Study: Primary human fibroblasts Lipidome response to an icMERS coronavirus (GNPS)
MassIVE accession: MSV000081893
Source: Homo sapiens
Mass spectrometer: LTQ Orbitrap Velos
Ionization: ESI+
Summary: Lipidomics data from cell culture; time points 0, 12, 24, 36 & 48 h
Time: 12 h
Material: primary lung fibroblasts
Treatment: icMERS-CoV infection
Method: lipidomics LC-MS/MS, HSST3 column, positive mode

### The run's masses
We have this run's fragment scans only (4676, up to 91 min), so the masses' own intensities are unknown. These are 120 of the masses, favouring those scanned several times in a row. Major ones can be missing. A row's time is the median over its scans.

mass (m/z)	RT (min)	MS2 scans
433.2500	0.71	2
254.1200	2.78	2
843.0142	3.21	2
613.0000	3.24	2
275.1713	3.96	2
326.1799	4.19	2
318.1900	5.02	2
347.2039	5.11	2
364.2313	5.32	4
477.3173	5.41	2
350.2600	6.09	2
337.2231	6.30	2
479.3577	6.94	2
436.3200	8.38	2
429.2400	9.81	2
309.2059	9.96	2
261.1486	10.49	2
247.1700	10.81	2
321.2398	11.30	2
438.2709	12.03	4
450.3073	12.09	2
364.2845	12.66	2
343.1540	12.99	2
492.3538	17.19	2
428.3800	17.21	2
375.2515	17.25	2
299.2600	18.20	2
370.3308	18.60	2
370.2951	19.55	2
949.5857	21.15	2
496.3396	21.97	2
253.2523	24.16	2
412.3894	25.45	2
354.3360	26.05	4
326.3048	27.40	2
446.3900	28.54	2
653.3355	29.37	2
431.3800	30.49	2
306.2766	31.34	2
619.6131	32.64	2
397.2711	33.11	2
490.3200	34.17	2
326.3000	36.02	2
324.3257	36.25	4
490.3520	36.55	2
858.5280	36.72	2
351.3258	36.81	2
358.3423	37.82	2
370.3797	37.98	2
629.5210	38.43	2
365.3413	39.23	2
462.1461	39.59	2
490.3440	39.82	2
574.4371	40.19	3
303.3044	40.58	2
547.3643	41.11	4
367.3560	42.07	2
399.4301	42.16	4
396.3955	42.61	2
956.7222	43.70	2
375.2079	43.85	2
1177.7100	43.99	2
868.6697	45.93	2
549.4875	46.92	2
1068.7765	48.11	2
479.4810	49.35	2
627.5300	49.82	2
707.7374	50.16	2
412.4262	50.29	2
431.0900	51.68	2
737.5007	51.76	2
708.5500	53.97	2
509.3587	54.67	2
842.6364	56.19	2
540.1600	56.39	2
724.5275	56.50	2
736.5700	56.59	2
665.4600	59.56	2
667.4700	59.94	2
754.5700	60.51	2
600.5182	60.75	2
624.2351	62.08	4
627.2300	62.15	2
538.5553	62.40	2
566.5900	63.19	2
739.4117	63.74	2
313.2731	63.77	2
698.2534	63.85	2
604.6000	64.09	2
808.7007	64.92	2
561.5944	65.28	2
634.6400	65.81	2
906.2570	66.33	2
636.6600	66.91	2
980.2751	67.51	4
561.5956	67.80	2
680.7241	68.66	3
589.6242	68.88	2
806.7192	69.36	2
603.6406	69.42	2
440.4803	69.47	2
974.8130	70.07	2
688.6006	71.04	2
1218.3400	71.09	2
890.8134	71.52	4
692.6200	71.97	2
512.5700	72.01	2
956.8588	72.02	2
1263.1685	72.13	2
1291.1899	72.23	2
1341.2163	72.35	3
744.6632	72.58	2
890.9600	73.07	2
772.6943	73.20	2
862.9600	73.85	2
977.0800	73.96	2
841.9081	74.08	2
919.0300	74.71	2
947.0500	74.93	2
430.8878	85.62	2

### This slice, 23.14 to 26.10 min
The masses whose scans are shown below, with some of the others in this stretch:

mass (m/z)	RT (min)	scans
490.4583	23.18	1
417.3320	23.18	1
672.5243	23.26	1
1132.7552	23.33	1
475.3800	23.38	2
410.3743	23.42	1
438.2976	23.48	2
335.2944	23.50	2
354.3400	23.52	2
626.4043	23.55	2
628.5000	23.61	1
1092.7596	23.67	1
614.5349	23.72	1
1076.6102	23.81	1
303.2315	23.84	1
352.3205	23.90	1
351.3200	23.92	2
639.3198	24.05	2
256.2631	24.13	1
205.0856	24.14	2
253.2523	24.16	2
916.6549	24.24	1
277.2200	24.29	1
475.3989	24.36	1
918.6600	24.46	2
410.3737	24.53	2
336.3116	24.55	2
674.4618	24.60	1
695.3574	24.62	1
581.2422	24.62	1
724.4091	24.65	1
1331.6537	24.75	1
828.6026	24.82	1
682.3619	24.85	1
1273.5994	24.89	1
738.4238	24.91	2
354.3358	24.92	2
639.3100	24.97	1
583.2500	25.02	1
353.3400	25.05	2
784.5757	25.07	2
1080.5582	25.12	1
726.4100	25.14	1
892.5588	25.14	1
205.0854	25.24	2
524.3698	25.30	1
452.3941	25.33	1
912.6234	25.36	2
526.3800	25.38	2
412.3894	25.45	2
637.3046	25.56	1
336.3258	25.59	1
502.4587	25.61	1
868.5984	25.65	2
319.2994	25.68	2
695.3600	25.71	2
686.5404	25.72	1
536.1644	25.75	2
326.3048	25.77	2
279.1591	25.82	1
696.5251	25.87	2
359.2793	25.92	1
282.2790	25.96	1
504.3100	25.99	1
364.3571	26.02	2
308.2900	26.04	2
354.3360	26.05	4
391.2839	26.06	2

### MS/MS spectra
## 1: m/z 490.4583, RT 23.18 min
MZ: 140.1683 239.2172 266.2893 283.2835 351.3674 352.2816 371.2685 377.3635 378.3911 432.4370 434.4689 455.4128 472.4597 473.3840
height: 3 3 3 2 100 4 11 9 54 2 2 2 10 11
Ion formula C28H56N7+; adduct and structure open. This scan alone may not settle the call. Some main peaks are unassigned, so the spectrum may be mixed.

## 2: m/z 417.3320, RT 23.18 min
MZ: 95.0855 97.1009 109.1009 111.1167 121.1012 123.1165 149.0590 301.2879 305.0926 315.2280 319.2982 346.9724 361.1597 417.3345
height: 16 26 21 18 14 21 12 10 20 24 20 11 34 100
Small ions: 123.1165 C9H15+, 121.1012 C9H13+, 111.1167 C8H15+, 109.1009 C8H13+, 97.1009 C7H13+, 95.0855 C7H11+.

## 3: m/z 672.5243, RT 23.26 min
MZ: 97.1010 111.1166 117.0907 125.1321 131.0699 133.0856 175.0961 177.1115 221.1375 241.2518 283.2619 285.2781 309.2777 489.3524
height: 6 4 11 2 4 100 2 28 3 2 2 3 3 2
Tentatively CCCCCCCCCCCCCCOCCOCCOCCOCCOCCOCCOCCOCCOCCOCCO or a related isomer (C34H70O11, [M+NH4]+).
Structure candidates for C34H70O11 [M+NH4]+, most likely first:
CCCCCCCCCCCCCCOCCOCCOCCOCCOCCOCCOCCOCCOCCOCCO 30%
something else 70%
Peak assignments:
m/z 97.1010 C7H13+
m/z 111.1166 C8H15+
m/z 117.0907 C6H13O2+
m/z 131.0699 C6H11O3+
m/z 133.0856 C6H13O3+
m/z 177.1115 C8H17O4+

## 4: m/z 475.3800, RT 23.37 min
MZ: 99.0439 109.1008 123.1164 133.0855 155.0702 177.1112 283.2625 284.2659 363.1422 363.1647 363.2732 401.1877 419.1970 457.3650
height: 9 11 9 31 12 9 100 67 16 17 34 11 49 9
Small ions: 123.1164 C9H15+, 109.1008 C8H13+.

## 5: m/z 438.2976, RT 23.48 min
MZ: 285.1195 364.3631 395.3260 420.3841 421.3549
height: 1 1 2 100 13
Ion formula C21H45NO6P+; adduct and structure open. This scan alone may not settle the call. Some main peaks are unassigned, so the spectrum may be mixed.

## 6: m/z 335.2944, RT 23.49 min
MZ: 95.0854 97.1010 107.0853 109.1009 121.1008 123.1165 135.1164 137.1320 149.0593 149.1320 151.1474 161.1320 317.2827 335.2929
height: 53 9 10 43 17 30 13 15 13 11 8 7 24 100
Ion C22H39O2+, likely [M+H]+ of C22H38O2; structure open. Class: Fatty Acyls.
Peak assignments:
m/z 95.0854 C7H11+
m/z 97.1010 C7H13+
m/z 107.0853 C8H11+
m/z 109.1009 C8H13+
m/z 121.1008 C9H13+
m/z 123.1165 C9H15+
m/z 135.1164 C10H15+
m/z 137.1320 C10H17+
m/z 149.1320 C11H17+
m/z 151.1474 C11H19+
m/z 161.1320 C12H17+
m/z 317.2827 C22H37O+ loss of H2O
m/z 335.2929 C22H39O2+ precursor

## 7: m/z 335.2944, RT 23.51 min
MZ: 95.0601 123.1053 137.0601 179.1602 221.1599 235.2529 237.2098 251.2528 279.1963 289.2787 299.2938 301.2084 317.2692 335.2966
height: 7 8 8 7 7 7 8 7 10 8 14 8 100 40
Ion formula C22H39O2+; adduct and structure open. This scan alone may not settle the call. Some main peaks are unassigned, so the spectrum may be mixed.

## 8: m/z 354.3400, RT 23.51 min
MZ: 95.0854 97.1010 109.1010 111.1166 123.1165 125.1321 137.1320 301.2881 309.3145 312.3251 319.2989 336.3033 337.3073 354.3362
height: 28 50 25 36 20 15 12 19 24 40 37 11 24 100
Small ions: 137.1320 C10H17+, 125.1321 C9H17+, 123.1165 C9H15+, 111.1166 C8H15+, 109.1010 C8H13+, 97.1010 C7H13+, 95.0854 C7H11+.

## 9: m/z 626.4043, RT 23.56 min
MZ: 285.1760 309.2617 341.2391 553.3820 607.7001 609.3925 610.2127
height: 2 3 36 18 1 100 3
Ion formula C37H56NO7+; adduct and structure open. This scan alone may not settle the call. Some main peaks are unassigned, so the spectrum may be mixed.

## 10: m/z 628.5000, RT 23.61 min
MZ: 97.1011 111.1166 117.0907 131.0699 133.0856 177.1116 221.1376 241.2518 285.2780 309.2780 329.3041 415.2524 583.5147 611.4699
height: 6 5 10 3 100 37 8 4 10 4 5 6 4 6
Ion C32H70NO10+, likely [M+NH4]+ of C32H66O10; structure open. Class: Organooxygen compounds.
Peak assignments:
m/z 97.1011 C7H13+
m/z 111.1166 C8H15+
m/z 117.0907 C6H13O2+
m/z 133.0856 C6H13O3+
m/z 177.1116 C8H17O4+
m/z 221.1376 C10H21O5+
m/z 241.2518 C16H33O+
m/z 285.2780 C18H37O2+
m/z 329.3041 C20H41O3+
m/z 415.2524 C18H39O10+
m/z 611.4699 C32H67O10+ loss of NH3

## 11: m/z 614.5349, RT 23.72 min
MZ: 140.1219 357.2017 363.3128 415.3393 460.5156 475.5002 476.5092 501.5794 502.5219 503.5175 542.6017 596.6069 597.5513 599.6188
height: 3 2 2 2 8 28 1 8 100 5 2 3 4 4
Likely inorganic or metal-containing ion.

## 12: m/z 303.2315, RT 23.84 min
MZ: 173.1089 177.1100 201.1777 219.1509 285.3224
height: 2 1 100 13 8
Ion formula probably C20H31O2+. Some main peaks are unassigned, so the spectrum may be mixed.

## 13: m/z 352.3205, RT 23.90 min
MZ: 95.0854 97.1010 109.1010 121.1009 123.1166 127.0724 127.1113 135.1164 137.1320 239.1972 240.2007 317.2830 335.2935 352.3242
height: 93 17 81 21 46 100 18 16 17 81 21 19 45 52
Losses from the precursor: NH3 to 335.2935, H2O + NH3 to 317.2830. Small ions: 137.1320 C10H17+, 135.1164 C10H15+, 123.1166 C9H15+, 121.1009 C9H13+, 109.1010 C8H13+, 97.1010 C7H13+, 95.0854 C7H11+.

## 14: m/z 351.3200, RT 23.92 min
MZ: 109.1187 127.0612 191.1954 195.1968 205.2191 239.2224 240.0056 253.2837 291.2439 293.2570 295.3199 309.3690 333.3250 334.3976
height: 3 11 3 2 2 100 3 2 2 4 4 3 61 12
Ion C19H39N6+, likely [M+H]+ of C19H38N6; structure open. This scan alone may not settle the call.
Structure candidates for C19H38N6 [M+H]+, most likely first:
CC(C)(C)CC(C)(C)Nc1nc(N)nc(NC(C)(C)CC(C)(C)C)n1 (in silico) 13%
something else 87%
Peak assignments:
m/z 239.2224 C13H27N4+

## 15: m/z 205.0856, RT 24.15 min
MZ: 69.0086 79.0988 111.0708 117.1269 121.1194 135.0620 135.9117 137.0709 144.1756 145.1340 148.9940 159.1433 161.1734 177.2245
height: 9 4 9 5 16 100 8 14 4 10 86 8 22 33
Ion formula C12H13O3+; adduct and structure open. This scan alone may not settle the call. Some main peaks are unassigned, so the spectrum may be mixed.

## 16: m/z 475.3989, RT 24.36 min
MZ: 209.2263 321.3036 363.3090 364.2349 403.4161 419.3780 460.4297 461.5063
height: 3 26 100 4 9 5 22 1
Ranked ion formulas (unconfirmed): C27H55O6+ 0.20.

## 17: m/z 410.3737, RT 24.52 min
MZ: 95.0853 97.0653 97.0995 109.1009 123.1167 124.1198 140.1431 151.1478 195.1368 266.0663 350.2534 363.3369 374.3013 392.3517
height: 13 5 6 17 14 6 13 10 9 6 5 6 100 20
Small ions: 151.1478 C11H19+, 140.1431 C9H18N+, 123.1167 C9H15+, 109.1009 C8H13+, 97.0653 C6H9O+, 95.0853 C7H11+.

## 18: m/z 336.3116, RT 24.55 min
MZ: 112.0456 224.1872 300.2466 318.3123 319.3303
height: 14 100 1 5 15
Ion C19H38N5+, likely [M+H]+ of C19H37N5; structure open. Class: Triazines. This scan alone may not settle the call.
Structure candidates for C19H37N5 [M+H]+, most likely first:
CC(C)(C)CC(C)(C)Nc1ncnc(NC(C)(C)CC(C)(C)C)n1 46%
2-N,4-N-bis(2-ethylhexyl)-1,3,5-triazine-2,4-diamine, CCCCC(CC)CNc1ncnc(NCC(CC)CCCC)n1 5%
CCC(C)(C)C(C)(C)Nc1ncnc(NC(C)(C)C(C)(C)CC)n1 3%
something else 46%
Peak assignments:
m/z 224.1872 C11H22N5+

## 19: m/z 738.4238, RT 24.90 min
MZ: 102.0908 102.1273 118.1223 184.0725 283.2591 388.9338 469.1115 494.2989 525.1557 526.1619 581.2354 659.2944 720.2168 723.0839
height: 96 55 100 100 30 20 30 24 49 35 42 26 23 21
Small ions: 118.1223 C6H16NO+, 102.1273 C6H16N+.

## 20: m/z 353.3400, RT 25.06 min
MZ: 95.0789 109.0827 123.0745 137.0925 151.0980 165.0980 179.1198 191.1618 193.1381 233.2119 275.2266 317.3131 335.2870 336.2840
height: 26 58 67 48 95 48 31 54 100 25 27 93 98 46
Ion formula C23H45O2+; adduct and structure open. This scan alone may not settle the call. Some main peaks are unassigned, so the spectrum may be mixed.

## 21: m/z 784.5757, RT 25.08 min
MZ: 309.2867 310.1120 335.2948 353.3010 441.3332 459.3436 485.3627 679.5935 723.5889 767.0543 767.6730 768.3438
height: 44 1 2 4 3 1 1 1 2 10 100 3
Ion formula probably C40H82NO13+. This scan alone may not settle the call. Some main peaks are unassigned, so the spectrum may be mixed.

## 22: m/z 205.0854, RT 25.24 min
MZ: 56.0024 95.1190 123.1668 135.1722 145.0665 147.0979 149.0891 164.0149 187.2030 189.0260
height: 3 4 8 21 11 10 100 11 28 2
Ion formula C12H13O3+; adduct and structure open. This scan alone may not settle the call. Some main peaks are unassigned, so the spectrum may be mixed.

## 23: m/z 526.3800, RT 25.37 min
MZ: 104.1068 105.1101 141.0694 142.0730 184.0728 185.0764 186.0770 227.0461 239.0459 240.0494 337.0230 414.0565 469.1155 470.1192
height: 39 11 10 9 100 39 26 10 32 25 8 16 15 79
Ion formula probably C26H55NO7P+. The selected precursor is its M+2 isotope peak.

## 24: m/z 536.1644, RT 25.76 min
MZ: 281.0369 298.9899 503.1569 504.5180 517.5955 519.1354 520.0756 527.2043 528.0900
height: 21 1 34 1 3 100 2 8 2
Likely siloxane background ion. This scan alone may not settle the call.

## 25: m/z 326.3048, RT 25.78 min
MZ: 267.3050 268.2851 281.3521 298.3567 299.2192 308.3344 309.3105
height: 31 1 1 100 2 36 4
Ion formula probably C20H40NO2+. Some main peaks are unassigned, so the spectrum may be mixed.

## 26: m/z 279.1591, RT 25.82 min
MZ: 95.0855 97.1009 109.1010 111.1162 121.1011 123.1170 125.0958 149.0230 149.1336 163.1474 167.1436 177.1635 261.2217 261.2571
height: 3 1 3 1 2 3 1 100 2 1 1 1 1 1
Tentatively Dibutyl phthalate, CCCCOC(=O)c1ccccc1C(=O)OCCCC or a related isomer (C16H22O4, [M+H]+). Class: Benzene and substituted derivatives.
Peak assignments:
m/z 149.0230 C8H5O3+

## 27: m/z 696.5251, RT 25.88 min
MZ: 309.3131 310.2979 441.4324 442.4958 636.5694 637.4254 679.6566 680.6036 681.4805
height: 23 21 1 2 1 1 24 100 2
Ion formula C36H74NO11+; adduct and structure open. This scan alone may not settle the call. Some main peaks are unassigned, so the spectrum may be mixed.

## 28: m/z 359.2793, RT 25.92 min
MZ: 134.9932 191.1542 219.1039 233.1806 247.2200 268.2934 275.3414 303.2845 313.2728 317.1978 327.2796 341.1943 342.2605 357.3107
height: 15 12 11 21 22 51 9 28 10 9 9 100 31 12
Losses from the precursor: CH2O2 to 313.2728.

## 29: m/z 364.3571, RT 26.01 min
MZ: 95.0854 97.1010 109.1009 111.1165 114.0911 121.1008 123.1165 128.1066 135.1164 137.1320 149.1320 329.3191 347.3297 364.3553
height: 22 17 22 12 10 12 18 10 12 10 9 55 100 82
A weak lead: FA 24:2 amide, C24H45NO, [M+H]+.
Peak assignments:
m/z 95.0854 C7H11+
m/z 97.1010 C7H13+
m/z 109.1009 C8H13+
m/z 111.1165 C8H15+
m/z 114.0911 C6H12NO+
m/z 121.1008 C9H13+
m/z 123.1165 C9H15+
m/z 128.1066 C7H14NO+
m/z 135.1164 C10H15+
m/z 137.1320 C10H17+
m/z 149.1320 C11H17+
m/z 329.3191 C24H41+ loss of H2O + NH3
m/z 347.3297 C24H43O+ loss of NH3
m/z 364.3553 C24H46NO+ precursor

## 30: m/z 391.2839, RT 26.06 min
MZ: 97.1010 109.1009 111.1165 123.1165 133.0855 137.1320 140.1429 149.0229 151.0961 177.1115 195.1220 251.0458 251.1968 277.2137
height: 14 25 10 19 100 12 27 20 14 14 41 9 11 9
Ion C24H39O4+, likely [M+H]+ of C24H38O4; structure open.
Peak assignments:
m/z 97.1010 C7H13+
m/z 109.1009 C8H13+
m/z 111.1165 C8H15+
m/z 123.1165 C9H15+
m/z 137.1320 C10H17+
m/z 149.0229 C8H5O3+
m/z 151.0961 C6H15O4+
m/z 277.2137 C18H29O2+

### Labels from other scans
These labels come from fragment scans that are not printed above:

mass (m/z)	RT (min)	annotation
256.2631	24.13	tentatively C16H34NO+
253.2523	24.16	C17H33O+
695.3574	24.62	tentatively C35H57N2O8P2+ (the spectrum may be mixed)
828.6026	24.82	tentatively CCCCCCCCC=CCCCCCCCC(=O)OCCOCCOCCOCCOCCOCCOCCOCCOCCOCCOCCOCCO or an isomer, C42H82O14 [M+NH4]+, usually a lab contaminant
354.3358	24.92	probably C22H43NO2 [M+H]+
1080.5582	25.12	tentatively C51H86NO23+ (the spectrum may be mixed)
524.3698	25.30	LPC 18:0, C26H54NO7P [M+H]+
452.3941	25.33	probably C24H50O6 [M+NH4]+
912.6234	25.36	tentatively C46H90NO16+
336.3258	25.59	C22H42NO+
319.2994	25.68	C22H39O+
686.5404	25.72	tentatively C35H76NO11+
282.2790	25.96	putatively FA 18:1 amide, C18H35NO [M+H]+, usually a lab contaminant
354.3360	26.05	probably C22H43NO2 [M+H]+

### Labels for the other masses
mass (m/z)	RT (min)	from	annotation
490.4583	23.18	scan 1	probably C28H56N7+ (the spectrum may be mixed)
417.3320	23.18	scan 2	unknown
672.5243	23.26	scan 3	tentatively CCCCCCCCCCCCCCOCCOCCOCCOCCOCCOCCOCCOCCOCCOCCO or an isomer, C34H70O11 [M+NH4]+, usually a lab contaminant
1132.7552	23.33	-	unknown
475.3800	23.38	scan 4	unknown
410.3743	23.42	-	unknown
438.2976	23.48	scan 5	probably C21H45NO6P+ (the spectrum may be mixed)
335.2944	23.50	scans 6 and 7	probably C22H38O2 [M+H]+
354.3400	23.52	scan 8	unknown
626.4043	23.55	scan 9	probably C37H56NO7+ (the spectrum may be mixed)
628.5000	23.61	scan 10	probably C32H66O10 [M+NH4]+
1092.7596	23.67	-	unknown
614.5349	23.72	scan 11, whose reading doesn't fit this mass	unknown
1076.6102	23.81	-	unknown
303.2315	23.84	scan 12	tentatively C20H31O2+ (the spectrum may be mixed)
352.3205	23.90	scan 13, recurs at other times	unknown (perhaps background, or a peak's tail)
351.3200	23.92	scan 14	probably C19H38N6 [M+H]+
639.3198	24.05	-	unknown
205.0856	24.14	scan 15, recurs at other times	probably C12H13O3+ (the spectrum may be mixed) (perhaps background, or a peak's tail)
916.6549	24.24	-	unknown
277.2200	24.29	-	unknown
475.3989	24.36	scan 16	unknown
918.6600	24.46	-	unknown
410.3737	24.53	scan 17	unknown
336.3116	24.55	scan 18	probably C19H37N5 [M+H]+
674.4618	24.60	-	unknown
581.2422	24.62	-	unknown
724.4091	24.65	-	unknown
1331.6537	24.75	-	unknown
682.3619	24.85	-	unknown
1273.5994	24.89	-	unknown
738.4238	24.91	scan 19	unknown
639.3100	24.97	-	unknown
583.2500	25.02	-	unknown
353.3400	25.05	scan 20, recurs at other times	probably C23H45O2+ (the spectrum may be mixed) (perhaps background, or a peak's tail)
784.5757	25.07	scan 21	tentatively C40H82NO13+ (the spectrum may be mixed)
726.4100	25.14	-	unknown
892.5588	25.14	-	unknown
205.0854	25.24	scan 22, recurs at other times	probably C12H13O3+ (the spectrum may be mixed) (perhaps background, or a peak's tail)
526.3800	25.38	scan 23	perhaps an isotope peak of C26H55NO7P+
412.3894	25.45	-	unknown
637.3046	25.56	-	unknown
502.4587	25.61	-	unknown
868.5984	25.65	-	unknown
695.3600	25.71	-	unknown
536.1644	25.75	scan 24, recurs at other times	probably a siloxane background ion (perhaps background, or a peak's tail)
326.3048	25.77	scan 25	tentatively C20H40NO2+ (the spectrum may be mixed)
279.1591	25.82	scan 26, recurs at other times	tentatively Dibutyl phthalate or an isomer, C16H22O4 [M+H]+, usually a lab contaminant (perhaps background, or a peak's tail)
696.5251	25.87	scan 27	probably C36H74NO11+ (the spectrum may be mixed)
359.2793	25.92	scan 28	unknown
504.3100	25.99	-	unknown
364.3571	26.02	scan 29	tentatively FA 24:2 amide, C24H45NO [M+H]+, usually a lab contaminant
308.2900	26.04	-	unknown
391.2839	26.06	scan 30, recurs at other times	probably C24H38O4 [M+H]+ (perhaps background, or a peak's tail)